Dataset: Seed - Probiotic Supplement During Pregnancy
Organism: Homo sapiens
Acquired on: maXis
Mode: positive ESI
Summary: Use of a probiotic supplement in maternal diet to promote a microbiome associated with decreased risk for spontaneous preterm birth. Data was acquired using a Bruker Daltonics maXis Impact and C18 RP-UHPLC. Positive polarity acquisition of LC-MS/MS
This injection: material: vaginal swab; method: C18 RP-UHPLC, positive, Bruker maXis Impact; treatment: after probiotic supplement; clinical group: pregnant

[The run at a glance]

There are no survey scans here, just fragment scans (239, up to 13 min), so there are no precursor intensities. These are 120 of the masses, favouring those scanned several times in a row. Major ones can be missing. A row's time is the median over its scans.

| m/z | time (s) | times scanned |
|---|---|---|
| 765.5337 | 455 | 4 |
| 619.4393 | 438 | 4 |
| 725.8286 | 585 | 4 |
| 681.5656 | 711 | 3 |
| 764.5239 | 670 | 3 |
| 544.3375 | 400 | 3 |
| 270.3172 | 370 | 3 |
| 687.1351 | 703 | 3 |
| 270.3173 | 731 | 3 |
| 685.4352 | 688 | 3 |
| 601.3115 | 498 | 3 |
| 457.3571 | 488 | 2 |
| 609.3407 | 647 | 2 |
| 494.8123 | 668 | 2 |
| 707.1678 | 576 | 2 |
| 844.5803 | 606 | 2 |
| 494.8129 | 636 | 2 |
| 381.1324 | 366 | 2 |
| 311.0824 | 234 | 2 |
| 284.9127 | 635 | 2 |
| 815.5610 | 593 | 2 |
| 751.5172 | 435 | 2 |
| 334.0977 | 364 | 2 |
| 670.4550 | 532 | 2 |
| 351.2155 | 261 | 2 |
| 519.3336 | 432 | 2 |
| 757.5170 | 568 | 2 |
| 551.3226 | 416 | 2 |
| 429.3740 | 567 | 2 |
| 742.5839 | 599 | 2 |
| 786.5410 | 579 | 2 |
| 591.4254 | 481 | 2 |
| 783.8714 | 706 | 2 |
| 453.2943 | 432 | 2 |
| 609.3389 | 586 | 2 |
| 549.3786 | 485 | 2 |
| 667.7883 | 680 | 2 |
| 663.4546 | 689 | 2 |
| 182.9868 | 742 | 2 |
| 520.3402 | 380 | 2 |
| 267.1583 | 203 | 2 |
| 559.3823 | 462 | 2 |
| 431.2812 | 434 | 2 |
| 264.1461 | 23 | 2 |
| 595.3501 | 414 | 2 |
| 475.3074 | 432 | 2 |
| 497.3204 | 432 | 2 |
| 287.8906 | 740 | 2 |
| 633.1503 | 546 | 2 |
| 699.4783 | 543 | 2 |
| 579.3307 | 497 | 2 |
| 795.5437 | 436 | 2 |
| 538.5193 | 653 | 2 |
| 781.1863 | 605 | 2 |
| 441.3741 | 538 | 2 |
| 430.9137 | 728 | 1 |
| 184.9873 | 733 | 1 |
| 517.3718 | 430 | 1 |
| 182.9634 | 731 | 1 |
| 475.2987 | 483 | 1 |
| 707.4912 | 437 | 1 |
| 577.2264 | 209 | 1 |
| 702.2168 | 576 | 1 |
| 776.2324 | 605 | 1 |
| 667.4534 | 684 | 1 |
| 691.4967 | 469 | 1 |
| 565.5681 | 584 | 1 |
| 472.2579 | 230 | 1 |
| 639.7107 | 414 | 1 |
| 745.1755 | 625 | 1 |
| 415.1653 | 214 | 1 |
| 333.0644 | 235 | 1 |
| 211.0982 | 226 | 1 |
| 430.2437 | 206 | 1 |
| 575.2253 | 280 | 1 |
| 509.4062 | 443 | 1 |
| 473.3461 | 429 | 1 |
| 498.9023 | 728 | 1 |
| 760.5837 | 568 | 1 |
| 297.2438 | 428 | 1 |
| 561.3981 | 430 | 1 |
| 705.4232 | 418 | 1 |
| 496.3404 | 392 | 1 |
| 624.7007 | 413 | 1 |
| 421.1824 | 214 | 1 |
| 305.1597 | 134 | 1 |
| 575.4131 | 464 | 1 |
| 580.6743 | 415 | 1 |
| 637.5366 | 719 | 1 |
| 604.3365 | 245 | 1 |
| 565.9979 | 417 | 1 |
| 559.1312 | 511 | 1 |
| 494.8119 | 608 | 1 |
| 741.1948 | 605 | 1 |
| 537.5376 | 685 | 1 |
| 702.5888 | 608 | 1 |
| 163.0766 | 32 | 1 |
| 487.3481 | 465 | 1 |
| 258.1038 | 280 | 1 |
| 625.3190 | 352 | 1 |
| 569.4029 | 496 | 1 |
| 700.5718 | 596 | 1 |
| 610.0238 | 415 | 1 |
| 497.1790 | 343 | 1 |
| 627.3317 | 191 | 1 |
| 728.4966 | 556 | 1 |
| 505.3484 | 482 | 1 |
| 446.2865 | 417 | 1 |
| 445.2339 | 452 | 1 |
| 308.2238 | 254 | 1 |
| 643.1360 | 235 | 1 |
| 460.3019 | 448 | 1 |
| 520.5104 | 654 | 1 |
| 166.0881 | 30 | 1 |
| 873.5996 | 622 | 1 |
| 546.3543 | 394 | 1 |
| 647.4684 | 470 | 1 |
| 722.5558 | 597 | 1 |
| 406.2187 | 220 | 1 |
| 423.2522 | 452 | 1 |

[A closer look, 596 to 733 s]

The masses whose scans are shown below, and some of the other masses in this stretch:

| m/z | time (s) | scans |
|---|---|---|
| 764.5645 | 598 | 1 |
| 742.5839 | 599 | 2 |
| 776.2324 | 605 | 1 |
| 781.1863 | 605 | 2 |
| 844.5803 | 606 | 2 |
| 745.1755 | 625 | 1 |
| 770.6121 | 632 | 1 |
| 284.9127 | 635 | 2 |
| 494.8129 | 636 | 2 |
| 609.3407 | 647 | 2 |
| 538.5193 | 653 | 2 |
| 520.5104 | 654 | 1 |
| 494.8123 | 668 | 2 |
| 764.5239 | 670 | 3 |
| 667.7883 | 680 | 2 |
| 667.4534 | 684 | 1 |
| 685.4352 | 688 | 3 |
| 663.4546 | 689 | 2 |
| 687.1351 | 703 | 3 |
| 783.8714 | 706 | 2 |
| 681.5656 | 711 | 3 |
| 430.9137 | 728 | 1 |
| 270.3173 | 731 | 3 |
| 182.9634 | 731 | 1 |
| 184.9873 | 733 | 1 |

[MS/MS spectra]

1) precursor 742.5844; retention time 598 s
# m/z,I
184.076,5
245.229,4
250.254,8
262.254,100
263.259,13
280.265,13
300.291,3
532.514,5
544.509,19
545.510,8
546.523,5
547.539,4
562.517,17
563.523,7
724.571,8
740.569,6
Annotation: C42H80NO9+; most likely C42H79NO9 as [M+H]+. No structure assigned. Likely class: Sphingolipids.
Peak formulas, by exact mass: 184.076 C12H10NO+; 245.229 C18H29+; 250.254 C17H32N+; 262.254 C18H32N+; 280.265 C18H34NO+; 532.514 C35H66NO2+; 544.509 C36H66NO2+ (C6H14O7 lost); 724.571 C42H78NO8+ (H2O lost)

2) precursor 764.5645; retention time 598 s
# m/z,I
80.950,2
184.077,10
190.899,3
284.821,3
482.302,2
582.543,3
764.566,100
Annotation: Appears at about the same time as scan 1, and together they fit one molecule, C42H79NO9, as [M+H]+ there and [M+Na]+ here. Going by this scan only: ether phosphatidylcholine; PC O-36:6; C44H78NO7P; [M+H]+. Sum composition; the individual chains are not resolved.
Peak formulas, by exact mass: 482.302 C26H45NO5P+; 764.566 precursor

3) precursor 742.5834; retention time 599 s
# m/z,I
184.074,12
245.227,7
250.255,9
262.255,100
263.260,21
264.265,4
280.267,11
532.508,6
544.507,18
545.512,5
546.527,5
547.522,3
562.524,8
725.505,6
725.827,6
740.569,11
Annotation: C42H80NO9+; most likely C42H79NO9 as [M+H]+. No structure assigned. Likely class: Sphingolipids.
Peak formulas, by exact mass: 245.227 C18H29+; 250.255 C17H32N+; 262.255 C18H32N+; 280.267 C18H34NO+; 532.508 C35H66NO2+; 546.527 C36H68NO2+ (C6H12O7 lost); 562.524 C36H68NO3+ (C6H12O6 lost)

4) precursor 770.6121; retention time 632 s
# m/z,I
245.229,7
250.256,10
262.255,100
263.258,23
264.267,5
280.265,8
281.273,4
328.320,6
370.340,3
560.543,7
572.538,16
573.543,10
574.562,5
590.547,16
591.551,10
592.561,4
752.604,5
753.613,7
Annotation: Lipid HexCer 38:2;O3 (C44H83NO9, [M+H]+); chains and positions are not fixed.
Peak formulas, by exact mass: 245.229 C18H29+; 250.256 C17H32N+; 262.255 C18H32N+; 280.265 C18H34NO+; 328.320 C20H42NO2+; 560.543 C37H70NO2+; 574.562 C38H72NO2+ (C6H12O7 lost); 591.551 C42H71O+; 752.604 C44H82NO8+ (H2O lost)

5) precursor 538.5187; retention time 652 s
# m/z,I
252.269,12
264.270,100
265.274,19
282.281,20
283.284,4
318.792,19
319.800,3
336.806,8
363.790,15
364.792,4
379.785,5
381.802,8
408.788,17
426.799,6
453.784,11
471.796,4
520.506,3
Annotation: Lipid: Cer 18:1;O2/16:0 (C34H67NO3, [M+H]+). Double-bond positions are not determined.
Peak formulas, by exact mass: 252.269 C17H34N+; 264.270 C18H34N+; 282.281 C18H36NO+

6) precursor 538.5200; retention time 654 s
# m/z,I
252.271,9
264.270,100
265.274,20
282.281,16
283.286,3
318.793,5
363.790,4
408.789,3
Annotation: Level 3: Cer 18:1;O2/16:0 | C34H67NO3 | [M+H]+.
Peak formulas, by exact mass: 252.271 C17H34N+; 264.270 C18H34N+; 282.281 C18H36NO+

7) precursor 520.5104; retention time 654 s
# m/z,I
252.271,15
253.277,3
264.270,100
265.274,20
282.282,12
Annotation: Elutes with scan 5, and the two masses fit one molecule, C34H67NO3, as [M+H]+ there and [M+H-H2O]+ here. Level 3: Cer 18:1;O2/16:0 | C34H67NO3 | [M+H-H2O]+.
Peak formulas, by exact mass: 252.271 C17H34N+; 264.270 C18H34N+; 282.282 C18H36NO+

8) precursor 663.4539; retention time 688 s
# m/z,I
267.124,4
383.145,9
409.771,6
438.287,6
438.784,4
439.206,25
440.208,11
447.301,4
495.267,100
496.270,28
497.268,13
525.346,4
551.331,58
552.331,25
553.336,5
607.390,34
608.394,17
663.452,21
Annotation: Tris(2,4-di-tert-butylphenyl)phosphate, C42H63O4P, [M+H]+, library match (level 2). SMILES CC(C)(C)c1ccc(OP(=O)(Oc2ccc(C(C)(C)C)cc2C(C)(C)C)Oc2ccc(C(C)(C)C)cc2C(C)(C)C)c(C(C)(C)C)c1. Class: Organic acids and derivatives / Organic phosphoric acids and derivatives.
Peak formulas, by exact mass: 383.145 C22H24O4P+; 439.206 C26H32O4P+; 495.267 C30H40O4P+ (C12H24 lost); 551.331 C34H48O4P+ (C8H16 lost); 607.390 C38H56O4P+ (C4H8 lost); 663.452 precursor

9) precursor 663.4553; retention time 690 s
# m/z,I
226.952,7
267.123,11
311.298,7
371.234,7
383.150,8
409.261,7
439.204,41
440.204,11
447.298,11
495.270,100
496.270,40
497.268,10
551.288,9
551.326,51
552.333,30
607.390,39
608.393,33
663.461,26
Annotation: Level 2: Tris(2,4-di-tert-butylphenyl)phosphate | C42H63O4P | [M+H]+ | CC(C)(C)c1ccc(OP(=O)(Oc2ccc(C(C)(C)C)cc2C(C)(C)C)Oc2ccc(C(C)(C)C)cc2C(C)(C)C)c(C(C)(C)C)c1 Isomers are not excluded. Belongs to Organic acids and derivatives / Organic phosphoric acids and derivatives.
Peak formulas, by exact mass: 439.204 C26H32O4P+; 495.270 C30H40O4P+ (C12H24 lost); 607.390 C38H56O4P+ (C4H8 lost); 663.461 precursor

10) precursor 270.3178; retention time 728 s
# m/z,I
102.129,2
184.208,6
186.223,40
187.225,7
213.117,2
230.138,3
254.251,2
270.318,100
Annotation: Composition C18H40N+; not identified further. Likely class: Organonitrogen compounds.
Peak formulas, by exact mass: 102.129 C6H16N+ (C12H24 lost); 184.208 C12H26N+ (C6H14 lost); 186.223 C12H28N+ (C6H12 lost); 270.318 precursor

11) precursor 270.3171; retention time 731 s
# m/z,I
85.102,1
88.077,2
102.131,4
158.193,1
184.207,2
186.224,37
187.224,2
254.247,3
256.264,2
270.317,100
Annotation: Composition C18H40N+; not identified further. Likely class: Organonitrogen compounds.
Peak formulas, by exact mass: 184.207 C12H26N+ (C6H14 lost); 186.224 C12H28N+ (C6H12 lost); 270.317 precursor

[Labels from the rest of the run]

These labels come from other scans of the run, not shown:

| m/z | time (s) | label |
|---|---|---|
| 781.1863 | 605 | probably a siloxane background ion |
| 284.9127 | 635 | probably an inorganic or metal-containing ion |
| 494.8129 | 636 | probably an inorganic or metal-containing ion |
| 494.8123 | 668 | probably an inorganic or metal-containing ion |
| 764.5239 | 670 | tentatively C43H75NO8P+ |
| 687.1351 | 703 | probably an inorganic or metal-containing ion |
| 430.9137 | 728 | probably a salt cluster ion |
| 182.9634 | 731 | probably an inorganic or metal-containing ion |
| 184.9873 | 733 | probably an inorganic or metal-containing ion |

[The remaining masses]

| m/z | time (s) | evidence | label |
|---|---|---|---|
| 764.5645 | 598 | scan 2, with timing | PC O-36:6, C44H78NO7P [M+H]+, though it may just be [M+Na]+ of the molecule that gives 742.5839 (C42H79NO9) |
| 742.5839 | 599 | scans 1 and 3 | probably C42H79NO9 [M+H]+ |
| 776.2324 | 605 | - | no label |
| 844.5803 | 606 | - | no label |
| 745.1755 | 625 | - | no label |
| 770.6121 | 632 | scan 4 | HexCer 38:2;O3, C44H83NO9 [M+H]+ |
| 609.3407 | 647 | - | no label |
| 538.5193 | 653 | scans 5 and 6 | Cer 18:1;O2/16:0, C34H67NO3 [M+H]+ |
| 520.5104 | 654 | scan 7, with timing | probably [M+H-H2O]+ of the molecule that gives 538.5193 (Cer 18:1;O2/16:0) |
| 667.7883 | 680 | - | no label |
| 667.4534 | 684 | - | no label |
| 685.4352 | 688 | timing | probably [M+Na]+ of the molecule that gives 663.4546 (putatively Tris(2,4-di-tert-butylphenyl)phosphate), usually a lab contaminant |
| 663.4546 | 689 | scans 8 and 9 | putatively Tris(2,4-di-tert-butylphenyl)phosphate, C42H63O4P [M+H]+, usually a lab contaminant |
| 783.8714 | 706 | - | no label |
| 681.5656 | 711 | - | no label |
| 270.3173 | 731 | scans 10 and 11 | C18H40N+ |

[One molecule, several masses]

- At 653 s, 2 masses probably come from one molecule, Cer 18:1;O2/16:0 (C34H67NO3): 538.5193 [M+H]+ and 520.5104 [M+H-H2O]+.
- At 689 s, 2 masses probably come from one molecule, putatively Tris(2,4-di-tert-butylphenyl)phosphate (C42H63O4P), usually a lab contaminant: 663.4546 [M+H]+ and 685.4352 [M+Na]+.